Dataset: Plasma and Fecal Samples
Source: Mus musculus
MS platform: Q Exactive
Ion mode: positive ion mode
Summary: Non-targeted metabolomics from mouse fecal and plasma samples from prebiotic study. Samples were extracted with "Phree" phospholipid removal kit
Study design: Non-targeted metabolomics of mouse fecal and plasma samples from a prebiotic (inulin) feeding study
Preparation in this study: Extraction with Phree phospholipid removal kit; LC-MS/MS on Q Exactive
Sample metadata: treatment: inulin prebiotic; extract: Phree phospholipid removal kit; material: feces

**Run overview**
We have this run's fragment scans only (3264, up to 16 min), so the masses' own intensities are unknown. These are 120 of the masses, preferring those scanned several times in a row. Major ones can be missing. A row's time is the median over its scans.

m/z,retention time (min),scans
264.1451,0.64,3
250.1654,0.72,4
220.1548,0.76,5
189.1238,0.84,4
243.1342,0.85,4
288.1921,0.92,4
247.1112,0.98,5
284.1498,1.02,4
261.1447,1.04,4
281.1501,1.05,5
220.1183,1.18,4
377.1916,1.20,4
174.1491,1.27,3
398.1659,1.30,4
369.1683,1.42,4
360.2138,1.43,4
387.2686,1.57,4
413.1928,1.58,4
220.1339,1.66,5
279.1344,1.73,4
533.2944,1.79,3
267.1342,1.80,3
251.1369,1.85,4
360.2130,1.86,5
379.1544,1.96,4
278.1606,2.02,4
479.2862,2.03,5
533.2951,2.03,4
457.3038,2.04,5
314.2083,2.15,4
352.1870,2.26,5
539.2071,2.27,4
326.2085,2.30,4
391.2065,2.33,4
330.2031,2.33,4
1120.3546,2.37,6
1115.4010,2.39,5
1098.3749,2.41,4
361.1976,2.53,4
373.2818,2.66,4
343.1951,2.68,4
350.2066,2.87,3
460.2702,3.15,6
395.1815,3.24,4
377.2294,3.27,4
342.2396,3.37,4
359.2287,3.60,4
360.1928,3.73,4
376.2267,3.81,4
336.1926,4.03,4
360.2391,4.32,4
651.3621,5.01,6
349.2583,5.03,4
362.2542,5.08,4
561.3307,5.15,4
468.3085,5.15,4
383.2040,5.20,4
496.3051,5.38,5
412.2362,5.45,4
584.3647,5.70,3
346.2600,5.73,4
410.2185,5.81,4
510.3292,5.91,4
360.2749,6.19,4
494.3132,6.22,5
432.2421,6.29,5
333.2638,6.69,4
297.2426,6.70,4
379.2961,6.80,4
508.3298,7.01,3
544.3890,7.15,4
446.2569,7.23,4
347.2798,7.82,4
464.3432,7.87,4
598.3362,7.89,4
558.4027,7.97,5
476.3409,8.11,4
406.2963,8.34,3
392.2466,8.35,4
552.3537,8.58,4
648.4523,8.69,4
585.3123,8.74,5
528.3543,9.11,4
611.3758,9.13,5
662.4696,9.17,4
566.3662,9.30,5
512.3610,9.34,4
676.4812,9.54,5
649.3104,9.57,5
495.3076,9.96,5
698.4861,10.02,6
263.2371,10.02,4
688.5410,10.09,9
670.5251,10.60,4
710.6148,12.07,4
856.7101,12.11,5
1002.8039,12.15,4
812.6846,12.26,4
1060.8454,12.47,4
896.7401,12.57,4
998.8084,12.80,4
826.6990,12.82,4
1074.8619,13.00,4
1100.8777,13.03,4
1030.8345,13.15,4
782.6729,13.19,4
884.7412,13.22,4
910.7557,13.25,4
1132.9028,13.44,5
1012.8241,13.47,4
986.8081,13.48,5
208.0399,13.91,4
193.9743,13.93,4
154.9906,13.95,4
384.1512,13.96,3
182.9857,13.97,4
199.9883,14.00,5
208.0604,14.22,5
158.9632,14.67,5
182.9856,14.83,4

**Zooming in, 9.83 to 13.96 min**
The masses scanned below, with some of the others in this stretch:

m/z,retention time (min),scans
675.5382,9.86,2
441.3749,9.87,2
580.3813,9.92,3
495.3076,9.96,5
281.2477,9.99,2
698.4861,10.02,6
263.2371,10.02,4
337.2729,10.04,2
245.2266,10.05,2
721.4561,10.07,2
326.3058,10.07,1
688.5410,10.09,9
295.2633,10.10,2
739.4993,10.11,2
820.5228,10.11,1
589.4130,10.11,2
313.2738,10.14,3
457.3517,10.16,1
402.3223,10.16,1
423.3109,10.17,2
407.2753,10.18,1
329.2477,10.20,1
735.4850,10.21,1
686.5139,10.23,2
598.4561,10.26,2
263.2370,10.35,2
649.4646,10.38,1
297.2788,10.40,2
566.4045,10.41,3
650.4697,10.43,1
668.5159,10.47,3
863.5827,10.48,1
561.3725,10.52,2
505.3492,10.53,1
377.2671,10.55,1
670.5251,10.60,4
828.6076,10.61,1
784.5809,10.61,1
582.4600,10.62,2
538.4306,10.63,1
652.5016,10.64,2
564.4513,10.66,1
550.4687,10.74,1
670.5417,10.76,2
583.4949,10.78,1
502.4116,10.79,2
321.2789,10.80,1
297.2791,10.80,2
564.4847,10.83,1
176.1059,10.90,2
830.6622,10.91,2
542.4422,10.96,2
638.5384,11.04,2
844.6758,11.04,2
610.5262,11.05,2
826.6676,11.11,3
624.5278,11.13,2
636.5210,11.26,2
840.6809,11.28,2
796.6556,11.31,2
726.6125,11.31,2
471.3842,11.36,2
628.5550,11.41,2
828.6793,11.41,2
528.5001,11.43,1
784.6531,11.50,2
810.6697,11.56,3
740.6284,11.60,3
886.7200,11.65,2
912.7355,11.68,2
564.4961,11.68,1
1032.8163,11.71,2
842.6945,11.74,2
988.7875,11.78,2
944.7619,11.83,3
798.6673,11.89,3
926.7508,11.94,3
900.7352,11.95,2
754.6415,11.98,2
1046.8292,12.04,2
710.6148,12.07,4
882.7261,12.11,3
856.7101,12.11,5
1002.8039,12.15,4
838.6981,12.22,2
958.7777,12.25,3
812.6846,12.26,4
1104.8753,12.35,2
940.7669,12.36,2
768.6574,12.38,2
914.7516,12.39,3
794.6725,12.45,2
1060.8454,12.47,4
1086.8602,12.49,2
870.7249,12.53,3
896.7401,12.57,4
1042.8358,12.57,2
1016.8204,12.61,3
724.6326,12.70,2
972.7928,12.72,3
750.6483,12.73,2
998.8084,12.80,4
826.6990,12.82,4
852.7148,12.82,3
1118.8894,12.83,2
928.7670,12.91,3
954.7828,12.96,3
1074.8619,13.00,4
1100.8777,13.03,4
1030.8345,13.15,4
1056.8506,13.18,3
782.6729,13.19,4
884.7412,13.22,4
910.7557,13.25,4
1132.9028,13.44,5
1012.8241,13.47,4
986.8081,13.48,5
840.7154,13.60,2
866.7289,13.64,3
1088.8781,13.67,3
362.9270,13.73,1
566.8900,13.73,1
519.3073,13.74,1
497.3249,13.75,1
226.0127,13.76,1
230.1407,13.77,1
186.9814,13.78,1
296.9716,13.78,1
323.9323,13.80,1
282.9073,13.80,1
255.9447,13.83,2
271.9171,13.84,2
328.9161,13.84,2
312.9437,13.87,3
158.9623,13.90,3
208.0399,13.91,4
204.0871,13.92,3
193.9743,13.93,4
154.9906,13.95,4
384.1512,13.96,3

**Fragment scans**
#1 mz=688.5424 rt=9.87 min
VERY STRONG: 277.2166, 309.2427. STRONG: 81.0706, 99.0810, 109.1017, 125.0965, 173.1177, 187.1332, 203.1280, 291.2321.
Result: By mass alone: 109.1017 C8H13+, 99.0810 C6H11O+, 81.0706 C6H9+. Candidate ion formulas, none certain: C42H75NO4P+, score 0.16. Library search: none.

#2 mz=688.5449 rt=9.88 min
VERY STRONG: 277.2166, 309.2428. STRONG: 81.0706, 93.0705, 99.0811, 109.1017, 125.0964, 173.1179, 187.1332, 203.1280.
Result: By mass alone: 109.1017 C8H13+, 99.0811 C6H11O+, 93.0705 C7H9+, 81.0706 C6H9+. No formula scored well. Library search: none.

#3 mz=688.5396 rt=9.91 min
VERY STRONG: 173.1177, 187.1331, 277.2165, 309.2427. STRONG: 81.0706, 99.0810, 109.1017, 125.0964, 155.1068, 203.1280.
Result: By mass alone: 109.1017 C8H13+, 99.0810 C6H11O+, 81.0706 C6H9+. Candidate ion formulas, none certain: C38H74NO9+, score 0.18. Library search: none.

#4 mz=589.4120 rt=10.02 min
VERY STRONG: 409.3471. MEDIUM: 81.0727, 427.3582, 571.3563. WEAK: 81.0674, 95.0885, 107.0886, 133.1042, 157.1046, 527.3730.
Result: Ion C35H57O7+, likely [M+H]+ of C35H56O7; structure open. Likely class: Steroids and steroid derivatives. A better scan would help confirm this.
Peak formulas, by exact mass:
- 409.3471: C29H45O+
- 427.3582: C29H47O2+
Possible structures for C35H56O7 [M+H]+ (probability):
- 0.36 CCC(C=CC(C)C1CCC2C3C(=O)C=C4CC(OC5OC(CO)C(O)C(O)C5O)CCC4(C)C3CCC12C)C(C)C
- 0.04 COC12CC=C3C(=CCC4(C)C3CCC4C(C)C=CC(C)C(C)C)C1(C)CCC(OC1OC(CO)C(O)C(O)C1O)C2
- 0.60 not listed

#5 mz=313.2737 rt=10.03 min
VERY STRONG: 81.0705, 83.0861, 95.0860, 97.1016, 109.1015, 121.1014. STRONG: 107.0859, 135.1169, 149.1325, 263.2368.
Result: Likely the lipid FA 18:1;O methyl ester (C19H36O3, [M+H]+).
Peak formulas, by exact mass:
- 81.0705: C6H9+
- 83.0861: C6H11+
- 95.0860: C7H11+
- 97.1016: C7H13+
- 107.0859: C8H11+
- 109.1015: C8H13+
- 121.1014: C9H13+
- 135.1169: C10H15+
- 149.1325: C11H17+
- 263.2368: C18H31O+

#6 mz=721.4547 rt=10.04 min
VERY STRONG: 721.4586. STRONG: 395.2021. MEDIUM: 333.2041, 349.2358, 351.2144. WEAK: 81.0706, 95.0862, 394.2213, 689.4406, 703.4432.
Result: Precursor loses H2O to 703.4432. By mass alone: 95.0862 C7H11+, 81.0706 C6H9+. Candidate ion formulas, none certain: C41H61N4O7+, score 0.10. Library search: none.

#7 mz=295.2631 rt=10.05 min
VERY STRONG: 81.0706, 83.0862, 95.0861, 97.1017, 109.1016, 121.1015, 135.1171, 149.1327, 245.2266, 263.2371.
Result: Elutes with scan 5, and together they fit one molecule, C19H36O3, as [M+H]+ there and [M+H-H2O]+ here. The ion is then C19H35O2+.
Peak formulas, by exact mass:
- 81.0706: C6H9+
- 83.0862: C6H11+
- 95.0861: C7H11+
- 97.1017: C7H13+
- 109.1016: C8H13+
- 121.1015: C9H13+
- 135.1171: C10H15+
- 149.1327: C11H17+
- 245.2266: C18H29+
- 263.2371: C18H31O+ (CH4O lost)

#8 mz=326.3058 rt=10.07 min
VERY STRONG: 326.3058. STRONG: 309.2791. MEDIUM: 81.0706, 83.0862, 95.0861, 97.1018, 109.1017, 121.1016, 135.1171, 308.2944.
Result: Tentatively the lipid NAE 18:1 (C20H39NO2, [M+H]+).
Peak formulas, by exact mass:
- 81.0706: C6H9+
- 83.0862: C6H11+
- 95.0861: C7H11+
- 97.1018: C7H13+
- 109.1017: C8H13+
- 121.1016: C9H13+
- 135.1171: C10H15+
- 308.2944: C20H38NO+ (H2O lost)
- 309.2791: C20H37O2+ (NH3 lost)
- 326.3058: C20H40NO2+ (precursor)

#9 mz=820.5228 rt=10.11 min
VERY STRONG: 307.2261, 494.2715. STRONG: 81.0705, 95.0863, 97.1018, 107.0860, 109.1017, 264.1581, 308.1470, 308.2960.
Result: By mass alone: 109.1017 C8H13+, 107.0860 C8H11+, 97.1018 C7H13+, 95.0863 C7H11+, 81.0705 C6H9+. No formula scored well. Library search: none.

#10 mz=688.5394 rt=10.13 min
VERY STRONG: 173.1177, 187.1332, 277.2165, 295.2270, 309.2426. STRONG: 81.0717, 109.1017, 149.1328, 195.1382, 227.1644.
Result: By mass alone: 149.1328 C11H17+, 109.1017 C8H13+. Candidate ion formulas, none certain: C38H74NO9+, score 0.21. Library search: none.

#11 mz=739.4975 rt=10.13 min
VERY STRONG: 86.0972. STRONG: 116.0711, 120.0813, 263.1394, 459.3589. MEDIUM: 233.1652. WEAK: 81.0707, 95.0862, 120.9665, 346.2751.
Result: Ion C42H67N4O7+, likely [M+H]+ of C42H66N4O7; structure open.
Peak formulas, by exact mass:
- 86.0972: C5H12N+
- 116.0711: C5H10NO2+
- 120.0813: C8H10N+
- 233.1652: C14H21N2O+
- 263.1394: C14H19N2O3+
- 346.2751: C22H36NO2+
- 459.3589: C28H47N2O3+
Possible structures for C42H66N4O7 [M+H]+ (probability):
- 0.18 CCCCCC=CCC=CCCCCCCCC(=O)NC(C(=O)NC(C(=O)NC(Cc1ccccc1)C(=O)N1CCCC1C(=O)O)C(C)CC)C(C)O (in silico)
- 0.82 not listed

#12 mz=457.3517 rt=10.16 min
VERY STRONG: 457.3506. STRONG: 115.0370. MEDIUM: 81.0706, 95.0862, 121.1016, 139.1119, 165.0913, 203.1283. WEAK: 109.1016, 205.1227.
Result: By mass alone: 121.1016 C9H13+, 109.1016 C8H13+, 95.0862 C7H11+, 81.0706 C6H9+. No formula scored well. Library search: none.

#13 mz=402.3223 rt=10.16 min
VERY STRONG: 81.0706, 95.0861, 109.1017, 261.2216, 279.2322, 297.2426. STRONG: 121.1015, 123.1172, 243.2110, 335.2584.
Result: By mass alone: 123.1172 C9H15+, 121.1015 C9H13+, 109.1017 C8H13+, 95.0861 C7H11+, 81.0706 C6H9+. Candidate ion formulas, none certain: C22H44NO5+, score 0.48. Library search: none.

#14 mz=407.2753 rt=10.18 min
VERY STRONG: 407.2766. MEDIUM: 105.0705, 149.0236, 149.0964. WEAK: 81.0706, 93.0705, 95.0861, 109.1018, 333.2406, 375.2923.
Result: By mass alone: 109.1018 C8H13+, 105.0705 C8H9+, 95.0861 C7H11+, 93.0705 C7H9+, 81.0706 C6H9+. No formula scored well. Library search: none.

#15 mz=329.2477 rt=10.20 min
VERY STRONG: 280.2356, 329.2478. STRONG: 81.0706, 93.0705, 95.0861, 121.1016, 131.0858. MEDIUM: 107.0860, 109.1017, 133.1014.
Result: The ion is C22H33O2+. Likely class: Fatty Acyls.
Peak formulas, by exact mass:
- 81.0706: C6H9+
- 93.0705: C7H9+
- 95.0861: C7H11+
- 107.0860: C8H11+
- 109.1017: C8H13+
- 121.1016: C9H13+
- 131.0858: C10H11+
- 133.1014: C10H13+
- 329.2478: C22H33O2+ (precursor)

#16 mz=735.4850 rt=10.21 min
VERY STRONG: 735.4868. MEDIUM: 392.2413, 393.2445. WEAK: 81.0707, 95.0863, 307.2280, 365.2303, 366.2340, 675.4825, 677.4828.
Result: Ion C36H72NaO13+, likely [M+Na]+ of C36H72O13; structure open. Another ion of the same compound would help confirm this.
Peak formulas, by exact mass:
- 81.0707: C6H9+
- 95.0863: C7H11+
- 307.2280: C19H31O3+
- 393.2445: C26H33O3+
- 735.4868: C36H72NaO13+ (precursor)

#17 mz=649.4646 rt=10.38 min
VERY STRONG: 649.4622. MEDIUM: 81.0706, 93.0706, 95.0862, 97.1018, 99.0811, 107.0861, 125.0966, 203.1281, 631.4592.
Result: By mass alone: 125.0966 C8H13O+, 107.0861 C8H11+, 99.0811 C6H11O+, 97.1018 C7H13+, 95.0862 C7H11+, 93.0706 C7H9+, 81.0706 C6H9+. Candidate ion formulas, none certain: C36H66NaO8+, score 0.22; C38H65O8+, score 0.12. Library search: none.

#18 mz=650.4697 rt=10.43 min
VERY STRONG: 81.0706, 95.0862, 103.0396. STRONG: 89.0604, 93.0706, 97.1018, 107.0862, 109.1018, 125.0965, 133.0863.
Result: By mass alone: 109.1018 C8H13+, 107.0862 C8H11+, 103.0396 C4H7O3+, 97.1018 C7H13+, 95.0862 C7H11+, 93.0706 C7H9+, 89.0604 C4H9O2+, 81.0706 C6H9+. Often a marker: 89.0604 (polyethylene glycol unit); isomers are possible. Candidate ion formulas, none certain: C34H68NO8S+, score 0.20. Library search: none.

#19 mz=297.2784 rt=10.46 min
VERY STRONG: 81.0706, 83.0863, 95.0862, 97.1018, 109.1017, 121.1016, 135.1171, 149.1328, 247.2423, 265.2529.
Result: Ion C19H37O2+, likely [M+H]+ of C19H36O2; structure open. Likely class: Fatty Acyls.
Peak formulas, by exact mass:
- 81.0706: C6H9+
- 83.0863: C6H11+
- 95.0862: C7H11+
- 97.1018: C7H13+
- 109.1017: C8H13+
- 121.1016: C9H13+
- 135.1171: C10H15+
- 149.1328: C11H17+
- 247.2423: C18H31+
- 265.2529: C18H33O+ (CH4O lost)

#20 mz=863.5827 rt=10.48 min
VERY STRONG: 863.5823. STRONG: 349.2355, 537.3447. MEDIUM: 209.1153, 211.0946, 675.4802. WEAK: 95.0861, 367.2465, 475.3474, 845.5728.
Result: Precursor loses H2O to 845.5728. By mass alone: 95.0861 C7H11+. No formula scored well. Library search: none.

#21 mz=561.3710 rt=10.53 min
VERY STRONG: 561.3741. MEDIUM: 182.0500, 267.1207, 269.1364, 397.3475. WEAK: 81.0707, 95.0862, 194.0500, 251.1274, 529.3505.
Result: By mass alone: 95.0862 C7H11+, 81.0707 C6H9+. No formula scored well. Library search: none.

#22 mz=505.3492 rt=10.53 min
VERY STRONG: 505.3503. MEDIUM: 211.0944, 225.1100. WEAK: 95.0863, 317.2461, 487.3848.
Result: Ion formula probably C28H50NaO6+. Another ion of the same compound would help confirm this.
Peak formulas, by exact mass:
- 211.0944: C9H16NaO4+
- 225.1100: C10H18NaO4+
- 317.2461: C19H34NaO2+
- 505.3503: C28H50NaO6+ (precursor)

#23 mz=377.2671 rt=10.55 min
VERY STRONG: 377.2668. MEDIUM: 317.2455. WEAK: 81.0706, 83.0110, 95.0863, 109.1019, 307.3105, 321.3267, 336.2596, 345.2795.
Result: Ion formula probably C21H38NaO4+.
Peak formulas, by exact mass:
- 81.0706: C6H9+
- 83.0110: C2H4NaO2+
- 95.0863: C7H11+
- 109.1019: C8H13+
- 317.2455: C19H34NaO2+ (C2H4O2 lost)
- 377.2668: C21H38NaO4+ (precursor)
Possible structures for C21H38O4 [M+Na]+ (probability):
- 0.29 Methyl acetyl ricinoleate, CCCCCCC(CC=CCCCCCCCC(=O)OC)OC(C)=O
- 0.71 not listed

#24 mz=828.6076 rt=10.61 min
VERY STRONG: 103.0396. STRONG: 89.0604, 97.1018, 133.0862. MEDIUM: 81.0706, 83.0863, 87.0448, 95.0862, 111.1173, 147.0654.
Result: Ion formula probably C42H86NO14+. Another ion of the same compound would help confirm this.
Peak formulas, by exact mass:
- 81.0706: C6H9+
- 83.0863: C6H11+
- 87.0448: C4H7O2+
- 89.0604: C4H9O2+
- 95.0862: C7H11+
- 97.1018: C7H13+
- 103.0396: C4H7O3+
- 111.1173: C8H15+
- 133.0862: C6H13O3+
- 147.0654: C6H11O4+

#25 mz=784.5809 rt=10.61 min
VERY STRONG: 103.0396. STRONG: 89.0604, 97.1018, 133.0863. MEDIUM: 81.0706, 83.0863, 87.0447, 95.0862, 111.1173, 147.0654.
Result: Likely CCCCCCCCC=CCCCCCCCCOCCOCCOCCOCCOCCOCCOCCOCCOCCOCCOCC(=O)O or a close isomer (C40H78O13, [M+NH4]+). Likely class: Carboxylic acids and derivatives.
Peak formulas, by exact mass:
- 81.0706: C6H9+
- 83.0863: C6H11+
- 87.0447: C4H7O2+
- 89.0604: C4H9O2+
- 95.0862: C7H11+
- 97.1018: C7H13+
- 103.0396: C4H7O3+
- 111.1173: C8H15+
- 133.0863: C6H13O3+
- 147.0654: C6H11O4+

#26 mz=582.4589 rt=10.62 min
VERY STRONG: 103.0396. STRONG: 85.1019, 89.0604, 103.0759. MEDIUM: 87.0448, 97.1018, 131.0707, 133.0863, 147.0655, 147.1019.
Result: [M+NH4]+ of C30H60O9; a weak lead is CCCCCCCCCCCCCCCCOCCOCCOCCOCCOCCOCCOCC(=O)O or something close to it. Likely class: Carboxylic acids and derivatives.
Peak formulas, by exact mass:
- 85.1019: C6H13+
- 87.0448: C4H7O2+
- 89.0604: C4H9O2+
- 97.1018: C7H13+
- 103.0396: C4H7O3+
- 103.0759: C5H11O2+
- 131.0707: C6H11O3+
- 133.0863: C6H13O3+
- 147.0655: C6H11O4+
- 147.1019: C7H15O3+

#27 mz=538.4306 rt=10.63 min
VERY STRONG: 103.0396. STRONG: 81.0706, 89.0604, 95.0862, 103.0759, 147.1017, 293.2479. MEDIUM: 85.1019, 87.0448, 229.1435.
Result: Candidate ion formulas, none certain: C28H60NO8+, score 0.71. Top candidate: [M+NH4]+ of C28H56O8. Under C28H60NO8+: assigned product ions: 293.2479 C19H33O2+, 229.1435 C12H21O4+, 147.1017 C7H15O3+, 103.0759 C5H11O2+, 103.0396 C4H7O3+, 95.0862 C7H11+, 87.0448 C4H7O2+, 85.1019 C6H13+, 81.0706 C6H9+. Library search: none.

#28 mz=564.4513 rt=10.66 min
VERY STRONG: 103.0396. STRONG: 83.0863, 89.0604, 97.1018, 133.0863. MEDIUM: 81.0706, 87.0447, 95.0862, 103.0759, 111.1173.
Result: Ion formula probably C30H62NO8+. Another ion of the same compound would help confirm this.
Peak formulas, by exact mass:
- 81.0706: C6H9+
- 83.0863: C6H11+
- 87.0447: C4H7O2+
- 95.0862: C7H11+
- 97.1018: C7H13+
- 103.0396: C4H7O3+
- 103.0759: C5H11O2+
- 111.1173: C8H15+

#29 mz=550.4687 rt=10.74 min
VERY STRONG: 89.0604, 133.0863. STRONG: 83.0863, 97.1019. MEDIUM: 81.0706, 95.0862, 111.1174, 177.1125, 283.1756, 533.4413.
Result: [M+NH4]+ of C30H60O7; a weak lead is CCCCCCCCC=CCCCCCCCCOCCOCCOCCOCCOCCOCCO or something close to it. Likely class: Organooxygen compounds.
Peak formulas, by exact mass:
- 81.0706: C6H9+
- 83.0863: C6H11+
- 95.0862: C7H11+
- 97.1019: C7H13+
- 111.1174: C8H15+
- 283.1756: C12H27O7+
- 533.4413: C30H61O7+ (NH3 lost)

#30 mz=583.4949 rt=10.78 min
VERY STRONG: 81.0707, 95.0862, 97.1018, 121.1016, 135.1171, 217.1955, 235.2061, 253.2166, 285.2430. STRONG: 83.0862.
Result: By mass alone: 135.1171 C10H15+, 121.1016 C9H13+, 97.1018 C7H13+, 95.0862 C7H11+, 83.0862 C6H11+, 81.0707 C6H9+. No formula scored well. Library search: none.

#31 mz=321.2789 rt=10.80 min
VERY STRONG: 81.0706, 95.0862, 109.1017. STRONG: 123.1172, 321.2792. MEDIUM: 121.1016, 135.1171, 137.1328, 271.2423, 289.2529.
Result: Ion C21H37O2+, likely [M+H]+ of C21H36O2; structure open. Likely class: Fatty Acyls.
Peak formulas, by exact mass:
- 81.0706: C6H9+
- 95.0862: C7H11+
- 109.1017: C8H13+
- 121.1016: C9H13+
- 123.1172: C9H15+
- 135.1171: C10H15+
- 137.1328: C10H17+
- 271.2423: C20H31+
- 289.2529: C20H33O+ (CH4O lost)
- 321.2792: C21H37O2+ (precursor)

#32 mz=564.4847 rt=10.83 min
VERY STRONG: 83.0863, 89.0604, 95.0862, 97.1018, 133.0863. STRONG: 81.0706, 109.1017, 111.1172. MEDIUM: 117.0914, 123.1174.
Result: Ion formula probably C31H66NO7+. Another ion of the same compound would help confirm this.
Peak formulas, by exact mass:
- 81.0706: C6H9+
- 83.0863: C6H11+
- 95.0862: C7H11+
- 97.1018: C7H13+
- 109.1017: C8H13+
- 111.1172: C8H15+
- 117.0914: C6H13O2+
- 123.1174: C9H15+

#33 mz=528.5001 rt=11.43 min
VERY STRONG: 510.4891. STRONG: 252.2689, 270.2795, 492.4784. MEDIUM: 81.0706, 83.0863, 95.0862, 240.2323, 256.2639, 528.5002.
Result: Ion C32H66NO4+, likely [M+H]+ of C32H65NO4; structure open. A better scan would help confirm this.
Peak formulas, by exact mass:
- 81.0706: C6H9+
- 83.0863: C6H11+
- 95.0862: C7H11+
- 240.2323: C15H30NO+
- 252.2689: C17H34N+
- 256.2639: C16H34NO+
- 270.2795: C17H36NO+
- 492.4784: C32H62NO2+ (2 H2O lost)
- 510.4891: C32H64NO3+ (H2O lost)
- 528.5002: C32H66NO4+ (precursor)

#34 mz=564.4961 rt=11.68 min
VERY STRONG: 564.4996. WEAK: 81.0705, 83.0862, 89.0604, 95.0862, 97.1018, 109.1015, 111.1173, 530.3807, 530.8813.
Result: The ion is C33H67NNaO4+. Another ion of the same compound would help confirm this.
Peak formulas, by exact mass:
- 81.0705: C6H9+
- 83.0862: C6H11+
- 95.0862: C7H11+
- 97.1018: C7H13+
- 109.1015: C8H13+
- 111.1173: C8H15+
- 564.4996: C33H67NNaO4+ (precursor)

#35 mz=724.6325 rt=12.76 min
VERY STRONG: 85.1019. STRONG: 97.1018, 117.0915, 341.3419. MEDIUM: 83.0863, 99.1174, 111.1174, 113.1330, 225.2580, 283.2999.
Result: Ion C40H86NO9+, likely [M+NH4]+ of C40H82O9; structure open.
Peak formulas, by exact mass:
- 83.0863: C6H11+
- 85.1019: C6H13+
- 97.1018: C7H13+
- 99.1174: C7H15+
- 111.1174: C8H15+
- 113.1330: C8H17+
- 117.0915: C6H13O2+
- 225.2580: C16H33+
- 283.2999: C19H39O+
- 341.3419: C22H45O2+
Possible structures for C40H82O9 [M+NH4]+ (probability):
- 0.22 CCCCCCCCCCCCCCCCOCC(C)OCC(C)OCC(C)OCC(C)OCC(C)OCC(C)OCC(C)OCC(C)O (in silico)
- 0.78 not listed

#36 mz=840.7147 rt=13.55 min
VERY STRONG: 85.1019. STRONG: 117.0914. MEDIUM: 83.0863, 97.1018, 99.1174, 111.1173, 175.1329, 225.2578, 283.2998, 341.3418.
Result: Ion C46H98NO11+, likely [M+NH4]+ of C46H94O11; structure open.
Peak formulas, by exact mass:
- 83.0863: C6H11+
- 85.1019: C6H13+
- 97.1018: C7H13+
- 99.1174: C7H15+
- 111.1173: C8H15+
- 117.0914: C6H13O2+
- 175.1329: C9H19O3+
- 225.2578: C16H33+
- 283.2998: C19H39O+
- 341.3418: C22H45O2+
Possible structures for C46H94O11 [M+NH4]+ (probability):
- 0.20 CCCCCCCCCCCCCCCCOCC(C)OCC(C)OCC(C)OCC(C)OCC(C)OCC(C)OCC(C)OCC(C)OCC(C)OCC(C)O (in silico)
- 0.80 not listed

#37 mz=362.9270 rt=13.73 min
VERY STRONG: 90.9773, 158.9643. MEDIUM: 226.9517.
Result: Likely salt cluster ion.

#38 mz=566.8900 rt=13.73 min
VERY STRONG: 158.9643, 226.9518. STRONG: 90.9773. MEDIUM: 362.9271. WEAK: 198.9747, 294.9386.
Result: Likely salt cluster ion.

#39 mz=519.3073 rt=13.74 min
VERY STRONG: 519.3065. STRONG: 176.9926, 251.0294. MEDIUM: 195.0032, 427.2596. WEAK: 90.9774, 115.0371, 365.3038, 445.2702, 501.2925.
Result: Ion C24H49NaO8P+, likely [M+Na]+ of C24H49O8P; structure open.
Peak formulas, by exact mass:
- 115.0371: C3H8NaO3+
- 176.9926: C3H7NaO5P+
- 195.0032: C3H9NaO6P+
- 251.0294: C6H13NaO7P+
- 365.3038: C21H42NaO3+
- 519.3065: C24H49NaO8P+ (precursor)

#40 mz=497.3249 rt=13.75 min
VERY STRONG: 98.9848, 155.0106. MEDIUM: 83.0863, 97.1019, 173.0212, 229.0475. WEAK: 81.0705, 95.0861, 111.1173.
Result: Elutes with scan 39, and the two masses fit one molecule, C24H49O8P, as [M+Na]+ there and [M+H]+ here. Lipid LPG O-18:1 (C24H49O8P, [M+H]+); chains and positions are not fixed.
Peak formulas, by exact mass:
- 83.0863: C6H11+
- 97.1019: C7H13+
- 98.9848: H4O4P+
- 155.0106: C3H8O5P+
- 173.0212: C3H10O6P+
- 229.0475: C6H14O7P+

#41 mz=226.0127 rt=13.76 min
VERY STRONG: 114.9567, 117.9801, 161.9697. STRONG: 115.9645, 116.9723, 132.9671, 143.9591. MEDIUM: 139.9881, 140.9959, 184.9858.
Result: Likely inorganic or metal-containing ion.

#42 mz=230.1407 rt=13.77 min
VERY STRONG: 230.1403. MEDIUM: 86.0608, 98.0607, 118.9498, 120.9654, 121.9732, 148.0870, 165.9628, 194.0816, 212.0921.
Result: Ion formula probably C12H16N5+. The call may need more than this one scan.

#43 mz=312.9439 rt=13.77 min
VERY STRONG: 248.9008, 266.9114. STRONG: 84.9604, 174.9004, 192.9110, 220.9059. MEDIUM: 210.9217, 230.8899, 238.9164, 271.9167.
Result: Likely inorganic or metal-containing ion.

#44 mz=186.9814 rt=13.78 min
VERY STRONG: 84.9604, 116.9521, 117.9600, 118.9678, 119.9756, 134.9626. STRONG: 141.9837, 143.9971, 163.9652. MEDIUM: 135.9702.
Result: Likely inorganic or metal-containing ion.

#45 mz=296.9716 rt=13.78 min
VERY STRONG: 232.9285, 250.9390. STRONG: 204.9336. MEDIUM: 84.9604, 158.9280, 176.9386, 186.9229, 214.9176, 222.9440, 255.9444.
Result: Likely inorganic or metal-containing ion.

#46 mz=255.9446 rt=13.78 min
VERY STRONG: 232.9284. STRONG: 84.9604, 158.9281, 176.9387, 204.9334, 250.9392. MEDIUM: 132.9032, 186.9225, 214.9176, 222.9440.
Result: Likely inorganic or metal-containing ion.

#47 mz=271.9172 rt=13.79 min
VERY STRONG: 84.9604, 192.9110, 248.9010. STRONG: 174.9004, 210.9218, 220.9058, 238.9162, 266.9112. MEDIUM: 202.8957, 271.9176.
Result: Likely inorganic or metal-containing ion.

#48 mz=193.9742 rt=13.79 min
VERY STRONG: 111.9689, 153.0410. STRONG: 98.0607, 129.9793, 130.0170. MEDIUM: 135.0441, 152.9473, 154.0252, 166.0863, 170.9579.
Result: Reads as calcium adduct ion (CaC4H5NO4Na+).

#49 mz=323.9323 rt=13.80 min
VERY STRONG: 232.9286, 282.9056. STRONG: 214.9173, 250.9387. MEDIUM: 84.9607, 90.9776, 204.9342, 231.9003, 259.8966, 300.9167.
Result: Likely inorganic or metal-containing ion.

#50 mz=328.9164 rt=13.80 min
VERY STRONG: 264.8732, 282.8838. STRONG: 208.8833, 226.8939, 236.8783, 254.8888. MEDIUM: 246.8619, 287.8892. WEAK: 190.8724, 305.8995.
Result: Likely inorganic or metal-containing ion.

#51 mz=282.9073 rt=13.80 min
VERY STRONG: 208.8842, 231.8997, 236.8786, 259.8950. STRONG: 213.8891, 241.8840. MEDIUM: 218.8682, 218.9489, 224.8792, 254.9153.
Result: Likely inorganic or metal-containing ion.

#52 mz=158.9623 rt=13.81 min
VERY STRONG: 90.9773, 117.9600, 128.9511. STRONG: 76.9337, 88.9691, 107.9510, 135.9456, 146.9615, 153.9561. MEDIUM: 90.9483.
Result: Likely salt cluster ion.

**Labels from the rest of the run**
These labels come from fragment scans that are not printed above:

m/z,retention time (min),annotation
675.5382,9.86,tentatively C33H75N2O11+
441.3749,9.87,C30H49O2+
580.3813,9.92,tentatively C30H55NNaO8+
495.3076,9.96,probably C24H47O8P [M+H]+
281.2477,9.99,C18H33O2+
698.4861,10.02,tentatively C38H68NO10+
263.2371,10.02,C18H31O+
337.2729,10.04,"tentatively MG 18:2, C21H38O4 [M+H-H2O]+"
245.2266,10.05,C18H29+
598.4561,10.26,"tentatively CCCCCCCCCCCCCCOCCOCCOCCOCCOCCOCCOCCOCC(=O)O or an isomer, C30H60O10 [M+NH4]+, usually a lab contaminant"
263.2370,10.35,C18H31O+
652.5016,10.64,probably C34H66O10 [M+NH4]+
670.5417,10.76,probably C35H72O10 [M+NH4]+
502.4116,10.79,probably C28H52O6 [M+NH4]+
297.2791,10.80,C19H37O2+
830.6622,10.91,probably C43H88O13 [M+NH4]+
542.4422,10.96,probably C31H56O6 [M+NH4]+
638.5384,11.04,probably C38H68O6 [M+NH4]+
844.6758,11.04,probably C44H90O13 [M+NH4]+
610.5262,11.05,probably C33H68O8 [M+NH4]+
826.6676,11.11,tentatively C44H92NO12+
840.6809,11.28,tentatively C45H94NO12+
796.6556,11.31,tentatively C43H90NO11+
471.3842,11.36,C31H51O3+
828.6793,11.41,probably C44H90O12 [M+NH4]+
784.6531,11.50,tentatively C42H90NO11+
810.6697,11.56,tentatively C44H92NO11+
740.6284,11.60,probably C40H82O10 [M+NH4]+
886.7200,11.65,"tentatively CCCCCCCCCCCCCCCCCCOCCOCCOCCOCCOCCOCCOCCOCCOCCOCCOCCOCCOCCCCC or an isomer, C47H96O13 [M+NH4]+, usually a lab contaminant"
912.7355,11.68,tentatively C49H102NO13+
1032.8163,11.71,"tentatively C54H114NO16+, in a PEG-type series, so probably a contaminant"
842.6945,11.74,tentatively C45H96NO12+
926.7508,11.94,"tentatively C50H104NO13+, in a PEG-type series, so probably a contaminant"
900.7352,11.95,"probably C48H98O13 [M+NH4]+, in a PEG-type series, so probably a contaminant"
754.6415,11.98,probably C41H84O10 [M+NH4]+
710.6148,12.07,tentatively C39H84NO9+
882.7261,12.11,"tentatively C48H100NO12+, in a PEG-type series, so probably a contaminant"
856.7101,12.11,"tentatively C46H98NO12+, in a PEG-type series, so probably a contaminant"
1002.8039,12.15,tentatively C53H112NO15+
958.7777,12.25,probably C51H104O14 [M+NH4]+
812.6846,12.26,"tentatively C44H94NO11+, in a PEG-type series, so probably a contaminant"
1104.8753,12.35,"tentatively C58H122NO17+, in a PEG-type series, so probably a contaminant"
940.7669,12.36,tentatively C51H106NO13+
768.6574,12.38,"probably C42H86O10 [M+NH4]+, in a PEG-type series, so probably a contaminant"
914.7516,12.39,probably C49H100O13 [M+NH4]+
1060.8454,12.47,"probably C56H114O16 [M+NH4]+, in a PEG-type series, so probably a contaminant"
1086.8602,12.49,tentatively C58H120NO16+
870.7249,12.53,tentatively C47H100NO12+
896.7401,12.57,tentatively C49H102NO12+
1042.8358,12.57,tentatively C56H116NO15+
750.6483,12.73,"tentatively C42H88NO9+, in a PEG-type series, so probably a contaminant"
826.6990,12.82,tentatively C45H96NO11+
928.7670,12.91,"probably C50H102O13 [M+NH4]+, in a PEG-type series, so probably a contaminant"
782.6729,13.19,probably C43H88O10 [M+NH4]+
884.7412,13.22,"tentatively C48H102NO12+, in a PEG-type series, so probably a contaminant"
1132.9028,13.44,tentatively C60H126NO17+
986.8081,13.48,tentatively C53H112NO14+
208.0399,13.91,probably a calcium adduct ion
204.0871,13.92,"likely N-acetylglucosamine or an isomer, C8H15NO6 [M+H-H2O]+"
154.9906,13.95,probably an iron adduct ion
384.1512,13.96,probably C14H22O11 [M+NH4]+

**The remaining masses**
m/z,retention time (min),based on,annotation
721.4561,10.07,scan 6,unlabelled
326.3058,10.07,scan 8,"tentatively NAE 18:1, C20H39NO2 [M+H]+"
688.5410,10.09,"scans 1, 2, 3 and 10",unlabelled
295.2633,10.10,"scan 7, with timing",probably [M+H-H2O]+ of the molecule that gives 313.2738 (likely FA 18:1;O methyl ester)
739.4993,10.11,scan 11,probably C42H66N4O7 [M+H]+
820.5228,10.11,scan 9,unlabelled
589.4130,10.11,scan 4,probably C35H56O7 [M+H]+
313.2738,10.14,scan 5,"likely FA 18:1;O methyl ester, C19H36O3 [M+H]+"
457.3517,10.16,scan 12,unlabelled
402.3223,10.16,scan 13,unlabelled
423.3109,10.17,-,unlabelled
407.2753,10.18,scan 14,unlabelled
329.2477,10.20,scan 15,C22H33O2+
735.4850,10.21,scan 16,probably C36H72O13 [M+Na]+
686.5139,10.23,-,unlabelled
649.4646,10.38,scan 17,unlabelled
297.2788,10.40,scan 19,probably C19H36O2 [M+H]+
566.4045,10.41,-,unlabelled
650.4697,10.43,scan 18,unlabelled
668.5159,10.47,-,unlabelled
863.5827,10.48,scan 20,unlabelled
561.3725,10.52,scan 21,unlabelled
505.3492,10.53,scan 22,tentatively C28H50NaO6+
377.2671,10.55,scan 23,tentatively C21H38NaO4+
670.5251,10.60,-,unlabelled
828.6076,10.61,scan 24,tentatively C42H86NO14+
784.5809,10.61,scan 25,"likely CCCCCCCCC=CCCCCCCCCOCCOCCOCCOCCOCCOCCOCCOCCOCCOCCOCC(=O)O or an isomer, C40H78O13 [M+NH4]+, usually a lab contaminant"
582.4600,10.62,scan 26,"tentatively CCCCCCCCCCCCCCCCOCCOCCOCCOCCOCCOCCOCC(=O)O or an isomer, C30H60O9 [M+NH4]+, usually a lab contaminant"
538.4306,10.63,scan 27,unlabelled
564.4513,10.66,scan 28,tentatively C30H62NO8+
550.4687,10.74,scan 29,"tentatively CCCCCCCCC=CCCCCCCCCOCCOCCOCCOCCOCCOCCO or an isomer, C30H60O7 [M+NH4]+, usually a lab contaminant"
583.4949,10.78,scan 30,unlabelled
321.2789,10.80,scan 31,probably C21H36O2 [M+H]+
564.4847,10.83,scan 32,tentatively C31H66NO7+
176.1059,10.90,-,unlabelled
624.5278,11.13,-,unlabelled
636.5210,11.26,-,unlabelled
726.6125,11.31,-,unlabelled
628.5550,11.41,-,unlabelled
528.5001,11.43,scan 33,probably C32H65NO4 [M+H]+
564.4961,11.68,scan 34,probably C33H67NNaO4+
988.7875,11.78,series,"likely an ethoxylated polymer, in a series 44.026 Da apart in neutral mass"
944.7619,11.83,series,"likely an ethoxylated polymer, in a series 44.026 Da apart in neutral mass"
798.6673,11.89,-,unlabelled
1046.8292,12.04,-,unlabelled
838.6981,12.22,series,"likely an ethoxylated polymer, in a series 44.026 Da apart in neutral mass"
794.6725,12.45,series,"likely an ethoxylated polymer, in a series 44.026 Da apart in neutral mass"
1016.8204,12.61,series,"likely an ethoxylated polymer, in a series 44.026 Da apart in neutral mass"
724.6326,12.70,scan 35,"probably C40H82O9 [M+NH4]+, in a PEG-type series, so probably a contaminant"
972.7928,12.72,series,"likely an ethoxylated polymer, in a series 44.026 Da apart in neutral mass"
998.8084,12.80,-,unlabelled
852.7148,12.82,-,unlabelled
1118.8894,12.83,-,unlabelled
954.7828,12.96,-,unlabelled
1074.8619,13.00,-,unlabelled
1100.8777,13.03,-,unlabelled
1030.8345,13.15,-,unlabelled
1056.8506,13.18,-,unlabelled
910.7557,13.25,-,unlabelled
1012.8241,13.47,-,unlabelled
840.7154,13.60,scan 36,"probably C46H94O11 [M+NH4]+, in a PEG-type series, so probably a contaminant"
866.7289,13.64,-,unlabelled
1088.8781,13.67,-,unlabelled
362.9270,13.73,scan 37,probably a salt cluster ion
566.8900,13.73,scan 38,probably a salt cluster ion
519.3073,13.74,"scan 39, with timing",probably [M+Na]+ of the molecule that gives 497.3249 (LPG O-18:1)
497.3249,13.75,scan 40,"LPG O-18:1, C24H49O8P [M+H]+"
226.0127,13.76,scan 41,probably an inorganic or metal-containing ion
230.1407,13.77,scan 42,tentatively C12H16N5+
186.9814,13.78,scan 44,probably an inorganic or metal-containing ion
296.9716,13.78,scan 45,probably an inorganic or metal-containing ion
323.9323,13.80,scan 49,probably an inorganic or metal-containing ion
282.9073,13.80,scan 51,probably an inorganic or metal-containing ion
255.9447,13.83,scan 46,probably an inorganic or metal-containing ion
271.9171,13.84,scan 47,probably an inorganic or metal-containing ion
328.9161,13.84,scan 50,probably an inorganic or metal-containing ion
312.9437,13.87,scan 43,probably an inorganic or metal-containing ion
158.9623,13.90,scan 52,probably a salt cluster ion
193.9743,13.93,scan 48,probably a calcium adduct ion

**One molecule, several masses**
- At 10.14 min, 2 masses probably come from one molecule, likely FA 18:1;O methyl ester (C19H36O3): 313.2738 [M+H]+ and 295.2633 [M+H-H2O]+.
- At 13.75 min, 2 masses probably come from one molecule, LPG O-18:1 (C24H49O8P): 497.3249 [M+H]+ and 519.3073 [M+Na]+.